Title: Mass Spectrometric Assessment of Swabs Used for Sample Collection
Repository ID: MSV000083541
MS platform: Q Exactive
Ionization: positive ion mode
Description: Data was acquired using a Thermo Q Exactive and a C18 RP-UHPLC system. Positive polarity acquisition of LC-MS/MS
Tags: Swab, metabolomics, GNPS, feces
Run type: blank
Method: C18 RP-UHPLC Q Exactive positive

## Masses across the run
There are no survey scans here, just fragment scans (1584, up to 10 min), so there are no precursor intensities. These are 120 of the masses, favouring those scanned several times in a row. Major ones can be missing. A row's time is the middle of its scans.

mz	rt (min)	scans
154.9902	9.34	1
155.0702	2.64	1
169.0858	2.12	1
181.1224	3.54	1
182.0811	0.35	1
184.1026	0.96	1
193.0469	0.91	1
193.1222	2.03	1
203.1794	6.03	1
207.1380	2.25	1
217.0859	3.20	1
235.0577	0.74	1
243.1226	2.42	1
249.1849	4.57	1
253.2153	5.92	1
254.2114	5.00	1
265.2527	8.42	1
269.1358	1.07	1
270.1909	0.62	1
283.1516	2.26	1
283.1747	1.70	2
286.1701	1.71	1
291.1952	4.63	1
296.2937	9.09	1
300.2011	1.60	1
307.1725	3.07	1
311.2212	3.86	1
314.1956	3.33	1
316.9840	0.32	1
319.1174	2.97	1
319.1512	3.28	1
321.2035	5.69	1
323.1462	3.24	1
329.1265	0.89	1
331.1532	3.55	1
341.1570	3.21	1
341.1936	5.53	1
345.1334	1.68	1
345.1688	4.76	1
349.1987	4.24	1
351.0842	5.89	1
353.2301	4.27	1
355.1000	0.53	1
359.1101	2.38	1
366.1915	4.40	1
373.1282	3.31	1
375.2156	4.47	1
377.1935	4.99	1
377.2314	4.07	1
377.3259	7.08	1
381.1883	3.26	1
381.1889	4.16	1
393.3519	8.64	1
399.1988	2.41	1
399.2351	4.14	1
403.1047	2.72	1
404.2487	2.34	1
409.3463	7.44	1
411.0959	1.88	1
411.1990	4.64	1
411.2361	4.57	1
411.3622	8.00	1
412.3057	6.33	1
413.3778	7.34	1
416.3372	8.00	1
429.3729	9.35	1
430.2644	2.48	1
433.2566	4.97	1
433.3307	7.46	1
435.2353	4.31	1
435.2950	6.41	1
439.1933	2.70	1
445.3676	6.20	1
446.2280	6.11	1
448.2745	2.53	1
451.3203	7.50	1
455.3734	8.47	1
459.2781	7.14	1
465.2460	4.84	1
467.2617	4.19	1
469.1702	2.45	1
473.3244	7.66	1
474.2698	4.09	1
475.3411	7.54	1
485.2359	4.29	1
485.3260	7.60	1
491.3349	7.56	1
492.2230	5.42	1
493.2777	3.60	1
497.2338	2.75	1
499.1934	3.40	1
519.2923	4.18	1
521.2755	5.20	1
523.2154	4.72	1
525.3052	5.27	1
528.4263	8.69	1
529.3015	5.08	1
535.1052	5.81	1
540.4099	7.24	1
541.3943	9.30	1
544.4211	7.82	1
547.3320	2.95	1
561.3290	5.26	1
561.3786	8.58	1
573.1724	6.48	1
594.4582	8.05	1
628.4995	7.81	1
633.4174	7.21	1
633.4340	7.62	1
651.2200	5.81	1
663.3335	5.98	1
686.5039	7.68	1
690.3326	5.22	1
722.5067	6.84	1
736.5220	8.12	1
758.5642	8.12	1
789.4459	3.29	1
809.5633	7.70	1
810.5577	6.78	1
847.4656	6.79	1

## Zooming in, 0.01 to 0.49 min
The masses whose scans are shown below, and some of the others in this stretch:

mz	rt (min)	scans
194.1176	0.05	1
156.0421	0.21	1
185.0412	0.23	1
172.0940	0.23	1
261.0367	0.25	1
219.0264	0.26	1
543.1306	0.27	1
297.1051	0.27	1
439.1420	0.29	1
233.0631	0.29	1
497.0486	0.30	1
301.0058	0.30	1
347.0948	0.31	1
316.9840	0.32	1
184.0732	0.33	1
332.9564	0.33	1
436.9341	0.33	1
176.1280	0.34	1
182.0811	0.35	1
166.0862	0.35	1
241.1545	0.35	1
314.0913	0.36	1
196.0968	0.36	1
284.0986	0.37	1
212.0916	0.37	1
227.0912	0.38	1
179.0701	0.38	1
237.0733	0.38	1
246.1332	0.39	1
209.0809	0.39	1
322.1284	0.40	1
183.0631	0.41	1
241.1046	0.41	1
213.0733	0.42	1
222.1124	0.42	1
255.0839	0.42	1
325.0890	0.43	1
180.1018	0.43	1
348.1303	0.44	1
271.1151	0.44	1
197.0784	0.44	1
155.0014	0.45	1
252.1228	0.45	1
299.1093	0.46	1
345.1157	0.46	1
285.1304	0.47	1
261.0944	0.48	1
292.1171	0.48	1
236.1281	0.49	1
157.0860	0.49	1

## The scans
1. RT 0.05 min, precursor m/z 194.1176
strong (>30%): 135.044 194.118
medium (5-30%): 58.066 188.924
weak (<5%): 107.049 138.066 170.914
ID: [M]+ of C11H16NO2; a weak lead is (4-carboxyphenyl)methyl-trimethylazanium, C[N+](C)(C)Cc1ccc(C(=O)O)cc1 or something close to it. Estimated probability 0.52.
Candidates for C11H16NO2 [M]+, with the chance of each:
(4-carboxyphenyl)methyl-trimethylazanium, C[N+](C)(C)Cc1ccc(C(=O)O)cc1 0.34
(3-carboxyphenyl)methyl-trimethylazanium, C[N+](C)(C)Cc1cccc(C(=O)O)c1 0.06
not listed 0.60
Assigned peaks:
58.066 = C3H8N+ (loss of C8H8O2)
107.049 = C7H7O+ (loss of C4H9NO)
135.044 = C8H7O2+ (loss of C3H9N)
194.118 = C11H16NO2+ precursor

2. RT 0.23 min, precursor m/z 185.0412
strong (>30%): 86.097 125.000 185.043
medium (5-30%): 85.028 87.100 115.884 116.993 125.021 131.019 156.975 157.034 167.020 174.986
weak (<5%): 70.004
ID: Neutral losses: C2H4O2 to 125.021. By mass alone: 85.028 C4H5O2+.

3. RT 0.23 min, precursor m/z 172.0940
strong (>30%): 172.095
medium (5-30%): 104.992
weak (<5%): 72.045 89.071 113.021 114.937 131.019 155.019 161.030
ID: Neutral losses: C3H9N to 113.021.

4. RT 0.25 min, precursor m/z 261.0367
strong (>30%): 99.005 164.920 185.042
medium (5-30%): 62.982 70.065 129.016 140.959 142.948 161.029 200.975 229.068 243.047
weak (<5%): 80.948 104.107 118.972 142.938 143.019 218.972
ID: Tentative composition C6H14O9P+. A better scan would help confirm this.

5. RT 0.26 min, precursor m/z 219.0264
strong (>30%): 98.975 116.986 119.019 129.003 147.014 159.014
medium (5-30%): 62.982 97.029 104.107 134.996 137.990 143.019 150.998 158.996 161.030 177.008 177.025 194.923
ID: By mass alone: 97.029 C5H5O2+.

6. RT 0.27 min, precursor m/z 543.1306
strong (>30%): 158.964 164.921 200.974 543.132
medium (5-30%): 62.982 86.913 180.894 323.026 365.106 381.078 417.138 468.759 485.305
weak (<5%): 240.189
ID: Tentative composition C21H28NaO15+. A better scan would help confirm this. Much of the strong signal is not assigned to this ion.

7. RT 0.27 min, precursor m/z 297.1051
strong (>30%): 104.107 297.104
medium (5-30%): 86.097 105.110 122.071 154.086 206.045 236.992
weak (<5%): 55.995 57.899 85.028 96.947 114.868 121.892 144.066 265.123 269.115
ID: By mass alone: 154.086 C8H12NO2+, 122.071 C6H8N3+, 104.107 C5H14NO+, 86.097 C5H12N+. Ranked ion formulas (unconfirmed): C11H18N2NaO6+ 0.09.

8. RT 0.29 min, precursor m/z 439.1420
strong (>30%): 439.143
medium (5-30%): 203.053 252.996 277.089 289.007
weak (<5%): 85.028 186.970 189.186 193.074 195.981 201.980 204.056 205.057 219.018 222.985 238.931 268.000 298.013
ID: Tentative composition C15H28NaO13+. Estimated probability 0.86.
Assigned peaks:
203.053 = C6H12NaO6+
277.089 = C9H18NaO8+ (loss of C6H10O5)
439.143 = C15H28NaO13+ precursor

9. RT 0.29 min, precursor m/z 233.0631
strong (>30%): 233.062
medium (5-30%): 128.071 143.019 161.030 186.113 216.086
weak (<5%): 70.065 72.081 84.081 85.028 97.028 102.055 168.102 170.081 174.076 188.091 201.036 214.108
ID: Neutral losses: CH4O to 201.036. By mass alone: 128.071 C6H10NO2+, 102.055 C4H8NO2+, 70.065 C4H8N+.

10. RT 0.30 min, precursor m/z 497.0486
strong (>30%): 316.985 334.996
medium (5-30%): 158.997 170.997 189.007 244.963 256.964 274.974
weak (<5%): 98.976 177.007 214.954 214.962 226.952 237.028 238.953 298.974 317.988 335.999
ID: Reads as iron adduct ion (FeC18H21N2O11+). Estimated probability 0.63.

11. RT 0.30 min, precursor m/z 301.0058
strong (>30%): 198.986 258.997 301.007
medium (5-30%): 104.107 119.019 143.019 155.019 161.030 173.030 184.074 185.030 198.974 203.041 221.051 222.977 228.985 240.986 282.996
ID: Neutral losses: H2O to 282.996, C2H4O2 to 240.986.

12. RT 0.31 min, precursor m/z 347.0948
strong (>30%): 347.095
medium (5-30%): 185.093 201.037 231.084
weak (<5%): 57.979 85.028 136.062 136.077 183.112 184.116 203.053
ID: Tentative composition C12H20NaO10+. Estimated probability 0.73.
Assigned peaks:
85.028 = C4H5O2+
201.037 = C6H10NaO6+ (loss of C6H10O4)
203.053 = C6H12NaO6+ (loss of C6H8O4)
231.084 = C8H16NaO6+ (loss of C4H4O4)
347.095 = C12H20NaO10+ precursor

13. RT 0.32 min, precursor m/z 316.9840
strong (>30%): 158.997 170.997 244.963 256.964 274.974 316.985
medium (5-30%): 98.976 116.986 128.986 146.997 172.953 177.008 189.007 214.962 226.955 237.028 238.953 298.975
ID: Likely inorganic or metal-containing ion. Estimated probability 0.80.

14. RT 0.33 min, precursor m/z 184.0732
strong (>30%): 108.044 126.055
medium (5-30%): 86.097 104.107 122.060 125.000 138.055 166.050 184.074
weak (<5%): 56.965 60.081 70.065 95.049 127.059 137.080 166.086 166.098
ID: Composition C5H15NO4P+; not identified further. Much of the strong signal is not assigned to this ion.

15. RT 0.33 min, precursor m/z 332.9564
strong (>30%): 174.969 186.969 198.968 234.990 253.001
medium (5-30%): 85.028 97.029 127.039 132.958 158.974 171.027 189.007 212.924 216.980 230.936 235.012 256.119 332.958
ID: Neutral losses: SO3 to 253.001. By mass alone: 97.029 C5H5O2+, 85.028 C4H5O2+.

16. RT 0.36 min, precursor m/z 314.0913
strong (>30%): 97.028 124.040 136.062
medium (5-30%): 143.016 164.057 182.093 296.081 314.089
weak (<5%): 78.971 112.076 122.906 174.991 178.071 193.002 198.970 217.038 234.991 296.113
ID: Tentatively 5'-Deoxy-5'-(methylsulfinyl)adenosine, C[S+]([O-])CC1OC(n2cnc3c(N)ncnc32)C(O)C1O (C11H15N5O4S, [M+H]+). Estimated probability 0.69. Likely class: 5'-deoxyribonucleosides.
Candidates for C11H15N5O4S [M+H]+, with the chance of each:
5'-Deoxy-5'-(methylsulfinyl)adenosine, C[S+]([O-])CC1OC(n2cnc3c(N)ncnc32)C(O)C1O 0.69
not listed 0.31
Assigned peaks:
97.028 = C5H5O2+
124.040 = C6H6NO2+ (loss of C5H10N4O2S)
136.062 = C5H6N5+ (loss of C6H10O4S)
143.016 = C6H7O2S+ (loss of C5H9N5O2)
164.057 = C6H6N5O+ (loss of C5H10O3S)
182.093 = C8H12N3O2+ (loss of C3H4N2O2S)
296.081 = C11H14N5O3S+ (loss of H2O)
314.089 = C11H16N5O4S+ precursor

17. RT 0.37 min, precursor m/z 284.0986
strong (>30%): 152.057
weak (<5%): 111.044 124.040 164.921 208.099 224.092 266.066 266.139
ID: Likely formula C10H13N5O5 ([M+H]+, ion C10H14N5O5+). Estimated probability 0.93.
Candidates for C10H13N5O5 [M+H]+, with the chance of each:
Crotonoside, Nc1nc(O)nc2c1ncn2C1OC(CO)C(O)C1O 0.10
Guanosine, Nc1nc2c(ncn2C2OC(CO)C(O)C2O)c(=O)[nH]1 0.05
not listed 0.85
Assigned peaks:
152.057 = C5H6N5O+ (loss of C5H8O4)

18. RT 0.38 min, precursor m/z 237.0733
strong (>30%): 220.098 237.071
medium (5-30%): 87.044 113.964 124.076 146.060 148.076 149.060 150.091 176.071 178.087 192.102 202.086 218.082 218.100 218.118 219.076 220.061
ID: By mass alone: 87.044 C4H7O2+.

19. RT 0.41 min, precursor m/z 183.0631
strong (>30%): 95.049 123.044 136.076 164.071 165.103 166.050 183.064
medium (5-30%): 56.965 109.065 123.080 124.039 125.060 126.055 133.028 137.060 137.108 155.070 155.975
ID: Tentative composition C7H12NaO4+. This ion alone may not settle the call.

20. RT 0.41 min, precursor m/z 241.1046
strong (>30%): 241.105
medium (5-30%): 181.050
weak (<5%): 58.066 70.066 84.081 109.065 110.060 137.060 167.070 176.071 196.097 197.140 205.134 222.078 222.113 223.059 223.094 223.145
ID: Neutral losses: H2O to 223.094. By mass alone: 110.060 C6H8NO+, 84.081 C5H10N+, 70.066 C4H8N+, 58.066 C3H8N+.

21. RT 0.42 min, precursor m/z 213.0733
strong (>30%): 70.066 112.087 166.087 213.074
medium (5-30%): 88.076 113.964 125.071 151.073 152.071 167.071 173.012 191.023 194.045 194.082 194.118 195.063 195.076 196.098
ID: Neutral losses: H2O to 195.063. By mass alone: 70.066 C4H8N+.

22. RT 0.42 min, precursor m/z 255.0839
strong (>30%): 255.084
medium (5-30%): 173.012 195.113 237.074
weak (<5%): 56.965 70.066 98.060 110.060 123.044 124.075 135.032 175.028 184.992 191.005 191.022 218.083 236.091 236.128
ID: Neutral losses: H2O to 237.074. By mass alone: 110.060 C6H8NO+, 98.060 C5H8NO+.

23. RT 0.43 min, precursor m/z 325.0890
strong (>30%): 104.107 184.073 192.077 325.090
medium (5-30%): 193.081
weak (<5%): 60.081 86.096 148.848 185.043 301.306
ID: By mass alone: 104.107 C5H14NO+, 86.096 C5H12N+.

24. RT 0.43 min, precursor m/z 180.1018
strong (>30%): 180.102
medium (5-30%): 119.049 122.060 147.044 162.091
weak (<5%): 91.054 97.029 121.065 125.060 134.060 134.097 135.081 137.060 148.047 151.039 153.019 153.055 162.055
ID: Composition C10H14NO2+; not identified further. Estimated probability 0.99.
Candidates for C10H13NO2 [M+H]+, with the chance of each:
CC(O)=C1CC(=O)C2=C1CCCN2 0.09
Maltoxazine, O=C1CCC2=C1N1CCCC1OC2 0.05
not listed 0.86
Assigned peaks:
91.054 = C7H7+ (loss of C3H7NO2)
97.029 = C5H5O2+ (loss of C5H9N)
119.049 = C8H7O+ (loss of C2H7NO)
121.065 = C8H9O+ (loss of C2H5NO)
122.060 = C7H8NO+ (loss of C3H6O)
125.060 = C7H9O2+ (loss of C3H5N)
134.060 = C8H8NO+ (loss of C2H6O)
134.097 = C9H12N+ (loss of CH2O2)
135.081 = C9H11O+ (loss of CH3NO)
137.060 = C8H9O2+ (loss of C2H5N)
162.091 = C10H12NO+ (loss of H2O)
180.102 = C10H14NO2+ precursor

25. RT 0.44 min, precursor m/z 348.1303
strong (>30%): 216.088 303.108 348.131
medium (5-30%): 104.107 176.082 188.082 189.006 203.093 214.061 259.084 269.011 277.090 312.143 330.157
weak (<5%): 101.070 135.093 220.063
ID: Likely Kinetin Riboside, OCC1OC(n2cnc3c(NCc4ccco4)ncnc32)C(O)C1O or a close isomer (C15H17N5O5, [M+H]+). Estimated probability 0.86.
Candidates for C15H17N5O5 [M+H]+, with the chance of each:
Kinetin Riboside, OCC1OC(n2cnc3c(NCc4ccco4)ncnc32)C(O)C1O 0.46
CC#Cc1nc(N)c2c(C(N)=O)cn(C3OC(CO)C(O)C3O)c2n1 0.06
not listed 0.48
Assigned peaks:
101.070 = C4H9N2O+
176.082 = C9H10N3O+ (loss of C6H8N2O4)
188.082 = C10H10N3O+ (loss of C5H8N2O4)
203.093 = C10H11N4O+ (loss of C5H7NO4)
214.061 = C11H8N3O2+ (loss of C4H10N2O3)
216.088 = C10H10N5O+ (loss of C5H8O4)
303.108 = C14H15N4O4+ (loss of CH3NO)
348.131 = C15H18N5O5+ precursor

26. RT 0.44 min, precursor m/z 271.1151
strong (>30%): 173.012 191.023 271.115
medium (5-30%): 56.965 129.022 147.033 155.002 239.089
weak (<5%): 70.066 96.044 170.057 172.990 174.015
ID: Tentative composition C11H20NaO6+. A better scan would help confirm this. Much of the strong signal is not assigned to this ion.

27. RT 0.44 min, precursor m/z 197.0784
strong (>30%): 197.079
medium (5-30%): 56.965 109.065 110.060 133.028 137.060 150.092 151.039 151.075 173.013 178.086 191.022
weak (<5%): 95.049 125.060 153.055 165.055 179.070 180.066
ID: Composition C8H14NaO4+; not identified further. This ion alone may not settle the call.

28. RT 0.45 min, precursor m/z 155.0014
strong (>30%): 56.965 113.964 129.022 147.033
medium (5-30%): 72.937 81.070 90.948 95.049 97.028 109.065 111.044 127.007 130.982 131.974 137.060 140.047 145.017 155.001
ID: Reads as calcium adduct ion (CaC5H7O3+). Estimated probability 0.52.

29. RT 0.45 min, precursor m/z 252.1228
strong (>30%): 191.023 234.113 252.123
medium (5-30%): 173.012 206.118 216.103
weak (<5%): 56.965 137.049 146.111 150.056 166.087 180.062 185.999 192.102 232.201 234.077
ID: Composition C13H18NO4+; not identified further.

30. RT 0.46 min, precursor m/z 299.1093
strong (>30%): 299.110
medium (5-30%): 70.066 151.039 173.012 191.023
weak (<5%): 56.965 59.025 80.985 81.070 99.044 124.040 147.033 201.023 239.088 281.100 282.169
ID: Neutral losses: H2O to 281.100, C2H4O2 to 239.088. By mass alone: 99.044 C5H7O2+, 81.070 C6H9+, 70.066 C4H8N+.

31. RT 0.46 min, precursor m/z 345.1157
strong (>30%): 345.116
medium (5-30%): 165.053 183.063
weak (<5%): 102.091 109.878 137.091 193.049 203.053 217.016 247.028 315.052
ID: Tentative composition C13H22NaO9+. Estimated probability 0.83.
Assigned peaks:
165.053 = C7H10NaO3+ (loss of C6H12O6)
183.063 = C7H12NaO4+ (loss of C6H10O5)
193.049 = C10H9O4+
203.053 = C6H12NaO6+ (loss of C7H10O3)
345.116 = C13H22NaO9+ precursor

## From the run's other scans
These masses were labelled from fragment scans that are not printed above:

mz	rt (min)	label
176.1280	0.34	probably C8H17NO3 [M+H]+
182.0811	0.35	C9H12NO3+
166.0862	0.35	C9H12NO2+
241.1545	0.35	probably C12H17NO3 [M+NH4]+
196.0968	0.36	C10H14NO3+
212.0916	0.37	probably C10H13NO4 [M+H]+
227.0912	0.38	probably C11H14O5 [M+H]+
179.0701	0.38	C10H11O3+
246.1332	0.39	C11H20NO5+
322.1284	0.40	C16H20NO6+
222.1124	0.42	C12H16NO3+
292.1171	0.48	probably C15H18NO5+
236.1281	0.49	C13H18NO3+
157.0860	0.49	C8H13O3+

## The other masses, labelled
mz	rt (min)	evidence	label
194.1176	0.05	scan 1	tentatively (4-carboxyphenyl)methyl-trimethylazanium or an isomer, C11H16NO2 [M]+, usually a lab contaminant
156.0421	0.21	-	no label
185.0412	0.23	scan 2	no label
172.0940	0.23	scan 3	no label
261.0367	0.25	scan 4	tentatively C6H14O9P+
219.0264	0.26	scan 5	no label
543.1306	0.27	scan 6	tentatively C21H28NaO15+ (the spectrum may be mixed)
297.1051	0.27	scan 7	no label
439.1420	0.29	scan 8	tentatively C15H28NaO13+
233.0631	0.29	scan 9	no label
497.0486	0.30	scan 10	probably an iron adduct ion
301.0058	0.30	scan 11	no label
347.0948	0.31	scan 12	tentatively C12H20NaO10+
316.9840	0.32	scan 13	probably an inorganic or metal-containing ion
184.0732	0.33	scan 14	probably C5H15NO4P+ (the spectrum may be mixed)
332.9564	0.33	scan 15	no label
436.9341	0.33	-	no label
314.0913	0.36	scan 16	tentatively 5'-Deoxy-5'-(methylsulfinyl)adenosine, C11H15N5O4S [M+H]+
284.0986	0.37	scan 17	probably C10H13N5O5 [M+H]+
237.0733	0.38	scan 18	no label
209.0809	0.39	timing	probably [M+H-H2O]+ of the molecule that gives 227.0912 (C11H14O5)
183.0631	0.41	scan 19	tentatively C7H12NaO4+
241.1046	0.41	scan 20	no label
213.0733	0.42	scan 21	no label
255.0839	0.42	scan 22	no label
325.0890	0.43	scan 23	no label
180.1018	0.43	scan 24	C10H14NO2+
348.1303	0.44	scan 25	likely Kinetin Riboside or an isomer, C15H17N5O5 [M+H]+
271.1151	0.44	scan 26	tentatively C11H20NaO6+ (the spectrum may be mixed)
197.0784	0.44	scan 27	probably C8H14NaO4+
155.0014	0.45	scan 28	probably a calcium adduct ion
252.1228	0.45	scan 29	probably C13H18NO4+
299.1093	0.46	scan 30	no label
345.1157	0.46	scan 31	tentatively C13H22NaO9+
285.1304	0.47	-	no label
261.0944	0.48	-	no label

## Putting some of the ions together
- At 0.38 min, 2 masses probably come from one molecule, C11H14O5: 227.0912 [M+H]+ and 209.0809 [M+H-H2O]+.